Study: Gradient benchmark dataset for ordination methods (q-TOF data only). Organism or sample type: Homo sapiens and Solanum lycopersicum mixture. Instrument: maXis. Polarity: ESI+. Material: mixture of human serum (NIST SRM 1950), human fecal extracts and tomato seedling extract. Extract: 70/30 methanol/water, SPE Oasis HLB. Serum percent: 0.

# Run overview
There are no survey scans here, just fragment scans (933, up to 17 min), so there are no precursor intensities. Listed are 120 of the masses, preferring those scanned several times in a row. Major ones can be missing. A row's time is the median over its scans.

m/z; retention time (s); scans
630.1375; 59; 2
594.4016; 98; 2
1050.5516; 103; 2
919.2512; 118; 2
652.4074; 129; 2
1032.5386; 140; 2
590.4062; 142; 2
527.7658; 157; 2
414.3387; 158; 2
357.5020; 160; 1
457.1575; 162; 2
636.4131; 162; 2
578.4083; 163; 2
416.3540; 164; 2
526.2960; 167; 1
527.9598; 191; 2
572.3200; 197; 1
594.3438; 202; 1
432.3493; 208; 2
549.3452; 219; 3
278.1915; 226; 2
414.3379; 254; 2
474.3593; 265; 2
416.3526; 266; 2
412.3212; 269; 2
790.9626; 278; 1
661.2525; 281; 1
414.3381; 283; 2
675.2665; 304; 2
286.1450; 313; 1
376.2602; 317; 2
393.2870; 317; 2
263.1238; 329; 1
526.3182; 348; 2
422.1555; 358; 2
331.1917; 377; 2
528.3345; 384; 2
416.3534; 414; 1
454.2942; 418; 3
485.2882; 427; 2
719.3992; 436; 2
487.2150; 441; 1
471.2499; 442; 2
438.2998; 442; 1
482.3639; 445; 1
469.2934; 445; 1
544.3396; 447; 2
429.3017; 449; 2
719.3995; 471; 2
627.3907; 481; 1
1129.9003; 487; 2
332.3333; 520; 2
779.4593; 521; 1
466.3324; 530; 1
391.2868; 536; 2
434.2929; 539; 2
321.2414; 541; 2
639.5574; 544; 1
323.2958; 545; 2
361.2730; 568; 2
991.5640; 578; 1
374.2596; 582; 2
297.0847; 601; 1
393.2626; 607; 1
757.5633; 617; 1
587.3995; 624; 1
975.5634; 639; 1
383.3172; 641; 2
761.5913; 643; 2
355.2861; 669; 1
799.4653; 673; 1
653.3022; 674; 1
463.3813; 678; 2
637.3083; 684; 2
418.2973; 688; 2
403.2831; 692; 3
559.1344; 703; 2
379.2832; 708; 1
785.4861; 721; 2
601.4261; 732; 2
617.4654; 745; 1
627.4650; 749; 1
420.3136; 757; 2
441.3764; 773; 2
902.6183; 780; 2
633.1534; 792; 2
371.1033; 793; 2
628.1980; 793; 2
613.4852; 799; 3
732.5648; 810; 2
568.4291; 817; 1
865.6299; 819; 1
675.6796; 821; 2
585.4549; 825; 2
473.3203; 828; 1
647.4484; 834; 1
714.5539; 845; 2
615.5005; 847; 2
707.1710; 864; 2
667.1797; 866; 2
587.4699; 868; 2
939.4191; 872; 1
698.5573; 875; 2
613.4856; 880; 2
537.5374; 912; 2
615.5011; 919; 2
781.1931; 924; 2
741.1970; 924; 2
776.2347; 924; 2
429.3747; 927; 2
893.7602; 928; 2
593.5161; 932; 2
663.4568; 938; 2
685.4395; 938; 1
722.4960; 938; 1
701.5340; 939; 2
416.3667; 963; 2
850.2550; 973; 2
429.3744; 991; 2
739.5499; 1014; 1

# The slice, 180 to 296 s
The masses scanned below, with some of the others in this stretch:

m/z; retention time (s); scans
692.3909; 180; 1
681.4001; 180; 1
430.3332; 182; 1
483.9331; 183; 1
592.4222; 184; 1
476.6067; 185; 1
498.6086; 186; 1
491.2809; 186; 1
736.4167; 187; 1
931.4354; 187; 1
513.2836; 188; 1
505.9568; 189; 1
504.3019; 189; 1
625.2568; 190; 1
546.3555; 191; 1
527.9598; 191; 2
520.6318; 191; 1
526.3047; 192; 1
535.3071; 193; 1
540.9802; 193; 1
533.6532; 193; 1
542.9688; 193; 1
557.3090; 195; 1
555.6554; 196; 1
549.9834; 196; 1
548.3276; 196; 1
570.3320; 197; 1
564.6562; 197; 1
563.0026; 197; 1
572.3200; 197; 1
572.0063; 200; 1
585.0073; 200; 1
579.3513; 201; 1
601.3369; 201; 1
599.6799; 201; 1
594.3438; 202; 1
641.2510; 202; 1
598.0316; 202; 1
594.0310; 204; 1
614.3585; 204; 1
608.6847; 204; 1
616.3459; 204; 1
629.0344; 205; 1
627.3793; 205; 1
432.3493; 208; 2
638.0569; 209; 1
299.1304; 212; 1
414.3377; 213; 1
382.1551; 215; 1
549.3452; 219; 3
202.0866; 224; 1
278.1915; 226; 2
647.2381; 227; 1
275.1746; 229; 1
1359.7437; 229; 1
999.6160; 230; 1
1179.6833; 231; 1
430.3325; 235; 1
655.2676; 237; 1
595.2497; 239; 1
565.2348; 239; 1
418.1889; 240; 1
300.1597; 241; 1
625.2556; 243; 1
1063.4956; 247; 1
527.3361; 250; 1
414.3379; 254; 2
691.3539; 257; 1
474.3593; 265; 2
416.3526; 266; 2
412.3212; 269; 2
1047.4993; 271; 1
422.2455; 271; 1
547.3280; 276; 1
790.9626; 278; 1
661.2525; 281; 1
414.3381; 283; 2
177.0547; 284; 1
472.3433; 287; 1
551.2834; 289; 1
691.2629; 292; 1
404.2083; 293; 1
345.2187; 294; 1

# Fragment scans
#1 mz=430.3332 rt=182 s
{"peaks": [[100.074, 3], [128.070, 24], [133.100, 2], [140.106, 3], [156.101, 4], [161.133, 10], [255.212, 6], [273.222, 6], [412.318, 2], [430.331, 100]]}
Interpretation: Ion C27H44NO3+, likely [M+H]+ of C27H43NO3; structure open. Likely class: Steroids and steroid derivatives.
Peaks: 100.074 C5H10NO+ | 128.070 C6H10NO2+ | 133.100 C10H13+ | 140.106 C8H14NO+ | 156.101 C8H14NO2+ | 161.133 C12H17+ | 273.222 C19H29O+ | 412.318 C27H42NO2+ (H2O lost) | 430.331 C27H44NO3+ precursor

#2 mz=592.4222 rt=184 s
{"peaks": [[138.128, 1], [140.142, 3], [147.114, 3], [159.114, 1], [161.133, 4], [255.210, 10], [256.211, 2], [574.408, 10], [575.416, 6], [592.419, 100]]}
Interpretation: Ion C34H58NO7+, likely [M+H]+ of C34H57NO7; structure open. Likely class: Steroids and steroid derivatives.
Ranked candidates for C34H57NO7 [M+H]+: 18% CC1CCC2(OC3CC4C5CCC6CC(OC7OC(CO)C(O)C(O)C7O)CCC6(C)C5CCC4(C)C3C2C)N(C)C1 (in silico) | 82% none of these
Peaks: 138.128 C9H16N+ | 140.142 C9H18N+ | 161.133 C12H17+ | 255.210 C19H27+ | 574.408 C34H56NO6+ (H2O lost) | 575.416 C34H57NO6+• | 592.419 C34H58NO7+ precursor

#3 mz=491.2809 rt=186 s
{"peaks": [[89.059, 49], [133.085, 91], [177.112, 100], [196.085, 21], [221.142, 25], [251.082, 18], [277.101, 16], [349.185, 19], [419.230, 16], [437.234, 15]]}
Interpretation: Small ions: 89.059 C4H9O2+. Commonly read as 89.059 (polyethylene glycol unit), though other structures fit. Formula: undetermined. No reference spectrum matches.

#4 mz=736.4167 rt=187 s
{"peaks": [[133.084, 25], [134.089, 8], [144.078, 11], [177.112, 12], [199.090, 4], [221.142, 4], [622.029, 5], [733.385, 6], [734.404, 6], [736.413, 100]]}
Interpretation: Formula: undetermined. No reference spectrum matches.

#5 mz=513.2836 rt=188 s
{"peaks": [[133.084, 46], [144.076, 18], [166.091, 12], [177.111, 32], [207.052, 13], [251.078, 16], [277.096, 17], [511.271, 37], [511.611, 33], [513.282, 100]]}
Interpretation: Formula: undetermined. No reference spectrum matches.

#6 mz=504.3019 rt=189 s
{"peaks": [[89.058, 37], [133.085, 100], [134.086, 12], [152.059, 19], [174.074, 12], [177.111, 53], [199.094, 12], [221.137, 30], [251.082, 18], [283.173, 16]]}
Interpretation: Ion C21H46NO12+, likely [M+NH4]+ of C21H42O12; structure open. This scan alone may not settle the call.
Ranked candidates for C21H42O12 [M+NH4]+: 23% COC(=O)COCCOCCOCCOCCOCCOCCOCCOCCOCCO | 19% O=C(O)CCOCCOCCOCCOCCOCCOCCOCCOCCOCCO | 58% none of these
Peaks: 133.085 C6H13O3+ | 174.074 C7H12NO4+ | 177.111 C8H17O4+ | 221.137 C10H21O5+ | 283.173 C12H27O7+

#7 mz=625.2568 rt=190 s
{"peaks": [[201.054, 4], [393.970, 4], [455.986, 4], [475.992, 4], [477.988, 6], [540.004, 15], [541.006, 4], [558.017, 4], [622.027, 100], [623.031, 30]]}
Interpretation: Best ion formula, uncertain: C36H37N2O8+. Much of the strong signal is not assigned to this ion.

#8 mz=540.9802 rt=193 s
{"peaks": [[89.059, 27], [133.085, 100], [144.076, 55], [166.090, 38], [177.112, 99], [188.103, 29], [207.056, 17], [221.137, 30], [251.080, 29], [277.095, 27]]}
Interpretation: Small ions: 144.076 C5H10N3O2+, 89.059 C4H9O2+. Commonly read as 89.059 (polyethylene glycol unit), though other structures fit. Formula: undetermined. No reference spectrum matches.

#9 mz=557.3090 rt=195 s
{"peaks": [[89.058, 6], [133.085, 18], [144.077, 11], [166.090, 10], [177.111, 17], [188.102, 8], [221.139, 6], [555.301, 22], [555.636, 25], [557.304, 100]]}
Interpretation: Best ion formula, uncertain: C30H46NaO8+.

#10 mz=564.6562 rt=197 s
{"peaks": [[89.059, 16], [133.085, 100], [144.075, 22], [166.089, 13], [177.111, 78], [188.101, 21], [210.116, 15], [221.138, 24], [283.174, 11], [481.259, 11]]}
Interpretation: Small ions: 144.075 C5H10N3O2+, 89.059 C4H9O2+. Commonly read as 89.059 (polyethylene glycol unit), though other structures fit. Formula: undetermined. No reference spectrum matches.

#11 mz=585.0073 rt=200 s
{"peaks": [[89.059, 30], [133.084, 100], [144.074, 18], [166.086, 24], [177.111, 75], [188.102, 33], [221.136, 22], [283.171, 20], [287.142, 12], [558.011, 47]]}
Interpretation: Small ions: 89.059 C4H9O2+. Commonly read as 89.059 (polyethylene glycol unit), though other structures fit. Formula: undetermined. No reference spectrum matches.

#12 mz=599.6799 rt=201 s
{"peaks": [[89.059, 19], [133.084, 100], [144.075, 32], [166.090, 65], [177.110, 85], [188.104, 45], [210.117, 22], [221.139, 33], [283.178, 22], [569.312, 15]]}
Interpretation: Small ions: 144.075 C5H10N3O2+, 89.059 C4H9O2+. Commonly read as 89.059 (polyethylene glycol unit), though other structures fit. Formula: undetermined. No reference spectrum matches.

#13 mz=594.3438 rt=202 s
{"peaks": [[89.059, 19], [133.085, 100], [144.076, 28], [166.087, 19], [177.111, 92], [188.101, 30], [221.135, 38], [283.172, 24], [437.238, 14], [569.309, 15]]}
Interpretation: Small ions: 144.076 C5H10N3O2+, 89.059 C4H9O2+. Commonly read as 89.059 (polyethylene glycol unit), though other structures fit. Formula: undetermined. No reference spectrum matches.

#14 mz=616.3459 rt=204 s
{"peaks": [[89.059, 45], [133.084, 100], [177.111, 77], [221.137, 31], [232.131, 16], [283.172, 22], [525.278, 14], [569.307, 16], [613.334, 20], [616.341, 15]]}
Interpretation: Mass differences fit C3H9NO2 to 525.278. Small ions: 89.059 C4H9O2+. Commonly read as 89.059 (polyethylene glycol unit), though other structures fit. Formula: undetermined. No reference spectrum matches.

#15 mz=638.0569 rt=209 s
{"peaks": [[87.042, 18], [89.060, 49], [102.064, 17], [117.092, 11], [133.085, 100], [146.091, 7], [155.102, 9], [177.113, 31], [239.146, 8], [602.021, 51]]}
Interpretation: Small ions: 146.091 C5H12N3O2+, 89.060 C4H9O2+. Commonly read as 89.060 (polyethylene glycol unit), though other structures fit. Formula: undetermined. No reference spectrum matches.

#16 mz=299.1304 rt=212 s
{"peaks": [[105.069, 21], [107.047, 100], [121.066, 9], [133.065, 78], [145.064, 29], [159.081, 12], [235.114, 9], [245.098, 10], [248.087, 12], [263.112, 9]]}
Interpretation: Composition C18H19O4+; not identified further. This scan alone may not settle the call.
Ranked candidates for C18H18O4 [M+H]+: 21% Enterolactone, O=C1OCC(Cc2cccc(O)c2)C1Cc1cccc(O)c1 | 6% 3,4-bis[(4-hydroxyphenyl)methyl]oxolan-2-one, O=C1OCC(Cc2ccc(O)cc2)C1Cc1ccc(O)cc1 | 73% none of these
Peaks: 105.069 C8H9+ | 133.065 C9H9O+ | 145.064 C10H9O+

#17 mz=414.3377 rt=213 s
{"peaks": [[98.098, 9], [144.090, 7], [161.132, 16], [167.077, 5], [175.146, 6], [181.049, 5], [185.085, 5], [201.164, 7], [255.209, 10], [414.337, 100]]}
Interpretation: Best ion formula, uncertain: C27H44NO2+.

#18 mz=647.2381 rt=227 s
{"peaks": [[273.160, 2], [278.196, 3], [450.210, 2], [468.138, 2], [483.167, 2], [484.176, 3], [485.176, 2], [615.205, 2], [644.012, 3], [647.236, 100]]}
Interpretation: Best ion formula, uncertain: C36H36N2NaO8+. Another ion of the same compound would help confirm this.
Peaks: 468.138 C26H23NNaO6+ | 483.167 C30H24N2NaO3+ | 484.176 C29H26NO6+ | 485.176 C33H25O4+ | 615.205 C35H32N2NaO7+ (CH4O lost) | 647.236 C36H36N2NaO8+ precursor

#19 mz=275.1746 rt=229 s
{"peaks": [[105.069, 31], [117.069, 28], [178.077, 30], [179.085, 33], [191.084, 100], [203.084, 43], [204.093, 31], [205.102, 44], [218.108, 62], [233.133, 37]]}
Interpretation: Small ions: 117.069 C9H9+, 105.069 C8H9+. Formula: undetermined. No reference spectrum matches.

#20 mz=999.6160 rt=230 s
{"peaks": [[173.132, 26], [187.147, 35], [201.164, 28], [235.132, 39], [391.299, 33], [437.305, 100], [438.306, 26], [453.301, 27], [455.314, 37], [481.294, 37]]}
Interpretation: Small ions: 173.132 C13H17+. Formula: undetermined. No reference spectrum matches.

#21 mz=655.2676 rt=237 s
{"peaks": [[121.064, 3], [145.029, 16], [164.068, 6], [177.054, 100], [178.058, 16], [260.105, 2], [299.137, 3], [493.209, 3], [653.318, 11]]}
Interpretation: Best ion formula, uncertain: C37H39N2O9+. This scan alone may not settle the call.
Peaks: 177.054 C10H9O3+

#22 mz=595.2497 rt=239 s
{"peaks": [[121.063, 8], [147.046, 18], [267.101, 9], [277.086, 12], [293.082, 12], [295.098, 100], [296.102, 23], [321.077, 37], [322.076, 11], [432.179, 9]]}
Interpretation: Best ion formula, uncertain: C35H35N2O7+. This scan alone may not settle the call.
Ranked candidates for C35H34N2O7 [M+H]+: 45% COc1cc(C2Oc3ccc(C=CC(=O)NCCc4ccc(O)cc4)cc3C2C(=O)NCCc2ccc(O)cc2)ccc1O | 3% COc1cc(C=CC(=O)NCCc2ccc(O)cc2)cc2c1OC(c1ccc(O)cc1)C2C(=O)NCCc1ccc(O)cc1 (in silico) | 52% none of these
Peaks: 267.101 C17H15O3+ | 277.086 C18H13O3+ | 293.082 C18H13O4+ | 295.098 C21H13NO+• | 432.179 C26H26NO5+

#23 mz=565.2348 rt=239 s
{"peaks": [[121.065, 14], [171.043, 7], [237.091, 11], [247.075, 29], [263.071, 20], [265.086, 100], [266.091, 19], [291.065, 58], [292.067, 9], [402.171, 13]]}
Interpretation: Tentatively O=C(C=Cc1ccc2c(c1)C(C(=O)NCCc1ccc(O)cc1)C(c1ccc(O)cc1)O2)NCCc1ccc(O)cc1 or a related isomer (C34H32N2O6, [M+H]+). Likely class: 2-arylbenzofuran flavonoids.
Ranked candidates for C34H32N2O6 [M+H]+: 45% O=C(C=Cc1ccc2c(c1)C(C(=O)NCCc1ccc(O)cc1)C(c1ccc(O)cc1)O2)NCCc1ccc(O)cc1 | 55% none of these
Peaks: 121.065 C8H9O+ | 171.043 C11H7O2+ | 237.091 C16H13O2+ | 247.075 C17H11O2+ | 263.071 C17H11O3+ | 265.086 C17H13O3+ | 291.065 C18H11O4+

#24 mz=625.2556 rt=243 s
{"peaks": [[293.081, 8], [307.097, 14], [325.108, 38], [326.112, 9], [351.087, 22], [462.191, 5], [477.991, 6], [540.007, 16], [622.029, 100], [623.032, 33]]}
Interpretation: Composition C36H37N2O8+; not identified further. Much of the strong signal is not assigned to this ion.

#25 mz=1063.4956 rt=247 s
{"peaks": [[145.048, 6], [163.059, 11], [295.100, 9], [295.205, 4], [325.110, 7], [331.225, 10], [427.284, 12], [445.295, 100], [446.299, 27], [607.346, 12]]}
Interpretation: Ion C50H79O24+, likely [M+H]+ of C50H78O24; structure open. Likely class: Steroids and steroid derivatives.
Peaks: 145.048 C6H9O4+ | 163.059 C6H11O5+ | 295.100 C11H19O9+ | 295.205 C21H27O+ | 325.110 C12H21O10+ | 331.225 C21H31O3+ | 427.284 C27H39O4+ | 445.295 C27H41O5+ | 607.346 C33H51O10+

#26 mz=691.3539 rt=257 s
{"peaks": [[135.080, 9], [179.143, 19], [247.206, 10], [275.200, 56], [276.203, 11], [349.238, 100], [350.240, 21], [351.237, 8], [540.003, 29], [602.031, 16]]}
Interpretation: Best ion formula, uncertain: C33H55O15+.
Peaks: 135.080 C9H11O+ | 179.143 C12H19O+ | 247.206 C17H27O+ | 275.200 C18H27O2+ | 349.238 C21H33O4+ | 351.237 C17H35O7+

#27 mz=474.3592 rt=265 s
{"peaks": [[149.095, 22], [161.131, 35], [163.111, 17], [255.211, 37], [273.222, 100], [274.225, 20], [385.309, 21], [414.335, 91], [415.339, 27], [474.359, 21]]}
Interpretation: Composition C29H48NO4+; not identified further. Likely class: Steroids and steroid derivatives.
Peaks: 149.095 C10H13O+ | 161.131 C12H17+ | 163.111 C11H15O+ | 255.211 C19H27+ | 385.309 C26H41O2+ (C3H7NO2 lost) | 414.335 C27H44NO2+ (C2H4O2 lost) | 474.359 C29H48NO4+ precursor

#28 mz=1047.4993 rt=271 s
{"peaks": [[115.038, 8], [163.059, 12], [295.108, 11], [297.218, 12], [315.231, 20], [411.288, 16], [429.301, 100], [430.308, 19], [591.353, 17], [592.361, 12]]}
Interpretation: Ion C50H79O23+, likely [M+H]+ of C50H78O23; structure open. Likely class: Steroids and steroid derivatives.
Peaks: 115.038 C5H7O3+ | 163.059 C6H11O5+ | 315.231 C21H31O2+ | 411.288 C27H39O3+ | 429.301 C27H41O4+ | 430.308 C27H42O4+• | 592.361 C33H52O9+•

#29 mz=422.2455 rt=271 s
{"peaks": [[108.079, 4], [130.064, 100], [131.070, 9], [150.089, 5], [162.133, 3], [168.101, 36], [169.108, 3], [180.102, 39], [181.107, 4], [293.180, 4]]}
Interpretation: Ion C25H32N3O3+, likely [M+H]+ of C25H31N3O3; structure open.
Peaks: 130.064 C9H8N+ | 168.101 C9H14NO2+ | 180.102 C10H14NO2+

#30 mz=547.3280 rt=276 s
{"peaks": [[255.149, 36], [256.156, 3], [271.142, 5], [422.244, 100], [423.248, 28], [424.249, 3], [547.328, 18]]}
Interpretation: Ion C32H43N4O4+, likely [M+H]+ of C32H42N4O4; structure open. Likely class: Tetrapyrroles and derivatives.
Peaks: 255.149 C16H19N2O+ | 271.142 C16H19N2O2+ | 547.328 C32H43N4O4+ precursor

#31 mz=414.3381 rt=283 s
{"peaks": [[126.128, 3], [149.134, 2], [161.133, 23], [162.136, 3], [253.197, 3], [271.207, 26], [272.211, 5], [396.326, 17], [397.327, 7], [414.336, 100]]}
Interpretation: Composition C27H44NO2+; not identified further. This scan alone may not settle the call.

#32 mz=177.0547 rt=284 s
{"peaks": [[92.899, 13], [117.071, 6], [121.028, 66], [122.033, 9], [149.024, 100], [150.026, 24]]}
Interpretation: Tentatively Monoethyl phthalate, CCOC(=O)c1ccccc1C(=O)O (C10H10O4, [M+H-H2O]+). Likely class: Benzene and substituted derivatives.
Ranked candidates for C10H10O4 [M+H-H2O]+: 60% Monoethyl phthalate, CCOC(=O)c1ccccc1C(=O)O | 40% none of these
Peaks: 121.028 C7H5O2+ (C3H4O lost) | 149.024 C8H5O3+ (C2H4 lost)

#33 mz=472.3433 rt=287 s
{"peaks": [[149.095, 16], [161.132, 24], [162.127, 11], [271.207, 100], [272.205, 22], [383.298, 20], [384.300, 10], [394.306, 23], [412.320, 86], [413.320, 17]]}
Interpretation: Mass differences fit C2H4O2 to 412.320. Small ions: 162.127 C11H16N+, 161.132 C12H17+. Formula: undetermined. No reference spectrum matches.

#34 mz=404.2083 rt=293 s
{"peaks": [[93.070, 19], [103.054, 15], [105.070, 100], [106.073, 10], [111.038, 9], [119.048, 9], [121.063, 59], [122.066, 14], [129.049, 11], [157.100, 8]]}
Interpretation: Ion C23H26N5O2+, likely [M+H]+ of C23H25N5O2; structure open. This scan alone may not settle the call.
Ranked candidates for C23H27N5O3 [M+H-H2O]+: 17% Prazobind, COc1cc2nc(N3CCN(C(=O)C4=CC5C=CC4CC5)CC3)nc(N)c2cc1OC | 83% none of these
Peaks: 93.070 C7H9+ | 103.054 C8H7+ | 105.070 C8H9+ | 119.048 C8H7O+ | 121.063 C6H7N3+• | 157.100 C12H13+

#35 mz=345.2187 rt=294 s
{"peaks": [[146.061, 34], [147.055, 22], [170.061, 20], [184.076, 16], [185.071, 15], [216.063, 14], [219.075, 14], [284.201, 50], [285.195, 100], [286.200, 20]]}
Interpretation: Ion C20H29N2O3+, likely [M+H]+ of C20H28N2O3; structure open. This scan alone may not settle the call.
Peaks: 146.061 C9H8NO+ | 147.055 C8H7N2O+ | 184.076 C12H10NO+ | 185.071 C11H9N2O+ | 219.075 C11H11N2O3+ | 284.201 C19H26NO+ (CH3NO2 lost) | 285.195 C18H25N2O+ (C2H4O2 lost)

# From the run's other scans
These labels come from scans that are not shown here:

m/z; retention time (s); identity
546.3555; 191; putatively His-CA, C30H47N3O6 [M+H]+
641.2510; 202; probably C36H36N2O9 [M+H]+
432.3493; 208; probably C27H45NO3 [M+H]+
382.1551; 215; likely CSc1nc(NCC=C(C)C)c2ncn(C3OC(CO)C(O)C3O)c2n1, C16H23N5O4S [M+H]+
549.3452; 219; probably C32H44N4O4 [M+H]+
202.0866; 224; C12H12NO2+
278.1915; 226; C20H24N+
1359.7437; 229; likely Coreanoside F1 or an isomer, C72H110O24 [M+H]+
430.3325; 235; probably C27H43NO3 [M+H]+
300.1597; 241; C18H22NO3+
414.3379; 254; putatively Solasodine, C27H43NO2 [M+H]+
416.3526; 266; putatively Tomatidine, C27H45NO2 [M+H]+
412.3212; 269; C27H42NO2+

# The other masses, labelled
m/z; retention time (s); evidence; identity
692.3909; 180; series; likely a PEG-type polymer or detergent, in a series with steps of C2H4O
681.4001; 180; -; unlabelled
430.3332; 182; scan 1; probably C27H43NO3 [M+H]+
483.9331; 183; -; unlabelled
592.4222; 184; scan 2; probably C34H57NO7 [M+H]+
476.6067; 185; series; likely a PEG-type polymer or detergent, in a series with steps of C2H4O
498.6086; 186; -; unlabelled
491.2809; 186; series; likely a PEG-type polymer or detergent, in a series with steps of C2H4O
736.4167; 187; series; likely a PEG-type polymer or detergent, in a series with steps of C2H4O
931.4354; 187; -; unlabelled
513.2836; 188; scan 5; unlabelled
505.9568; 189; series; likely a PEG-type polymer or detergent, in a series with steps of C2H4O
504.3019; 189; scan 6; probably C21H42O12 [M+NH4]+
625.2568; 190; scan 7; tentatively C36H37N2O8+ (the spectrum may be mixed)
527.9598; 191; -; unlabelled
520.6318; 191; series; likely a PEG-type polymer or detergent, in a series with steps of C2H4O
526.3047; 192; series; likely a PEG-type polymer or detergent, in a series with steps of C2H4O
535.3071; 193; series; likely a PEG-type polymer or detergent, in a series with steps of C2H4O
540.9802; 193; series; likely a PEG-type polymer or detergent, in a series with steps of C2H4O
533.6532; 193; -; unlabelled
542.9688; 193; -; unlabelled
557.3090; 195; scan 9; tentatively C30H46NaO8+
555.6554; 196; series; likely a PEG-type polymer or detergent, in a series with steps of C2H4O
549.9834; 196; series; likely a PEG-type polymer or detergent, in a series with steps of C2H4O
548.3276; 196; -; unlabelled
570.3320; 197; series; likely a PEG-type polymer or detergent, in a series with steps of C2H4O
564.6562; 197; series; likely a PEG-type polymer or detergent, in a series with steps of C2H4O
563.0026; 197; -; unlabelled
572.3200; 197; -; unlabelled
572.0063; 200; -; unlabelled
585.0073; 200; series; likely a PEG-type polymer or detergent, in a series with steps of C2H4O
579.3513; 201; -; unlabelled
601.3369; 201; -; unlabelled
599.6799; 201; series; likely a PEG-type polymer or detergent, in a series with steps of C2H4O
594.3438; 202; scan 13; unlabelled
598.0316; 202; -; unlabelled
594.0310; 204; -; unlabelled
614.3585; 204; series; likely a PEG-type polymer or detergent, in a series with steps of C2H4O
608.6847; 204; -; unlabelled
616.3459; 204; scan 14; unlabelled
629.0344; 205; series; likely a PEG-type polymer or detergent, in a series with steps of C2H4O
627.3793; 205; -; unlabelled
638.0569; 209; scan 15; unlabelled
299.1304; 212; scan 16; probably C18H19O4+
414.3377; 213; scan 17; tentatively C27H44NO2+
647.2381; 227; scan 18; tentatively C36H36N2NaO8+
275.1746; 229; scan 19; unlabelled
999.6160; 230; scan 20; unlabelled
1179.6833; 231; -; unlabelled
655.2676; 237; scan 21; tentatively C37H39N2O9+
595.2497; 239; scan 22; tentatively C35H35N2O7+
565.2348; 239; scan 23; tentatively O=C(C=Cc1ccc2c(c1)C(C(=O)NCCc1ccc(O)cc1)C(c1ccc(O)cc1)O2)NCCc1ccc(O)cc1 or an isomer, C34H32N2O6 [M+H]+
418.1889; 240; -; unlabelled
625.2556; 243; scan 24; probably C36H37N2O8+ (the spectrum may be mixed)
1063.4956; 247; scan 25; probably C50H78O24 [M+H]+
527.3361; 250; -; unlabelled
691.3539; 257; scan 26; tentatively C33H55O15+
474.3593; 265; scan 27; C29H48NO4+
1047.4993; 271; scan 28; probably C50H78O23 [M+H]+
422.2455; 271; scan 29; probably C25H31N3O3 [M+H]+
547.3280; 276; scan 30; probably C32H42N4O4 [M+H]+
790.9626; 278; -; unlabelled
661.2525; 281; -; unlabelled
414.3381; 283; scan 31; probably C27H44NO2+
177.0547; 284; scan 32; tentatively Monoethyl phthalate, C10H10O4 [M+H-H2O]+, usually a lab contaminant
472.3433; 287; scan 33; unlabelled
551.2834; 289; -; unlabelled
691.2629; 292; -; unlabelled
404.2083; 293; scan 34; probably C23H25N5O2 [M+H]+
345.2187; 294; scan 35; probably C20H28N2O3 [M+H]+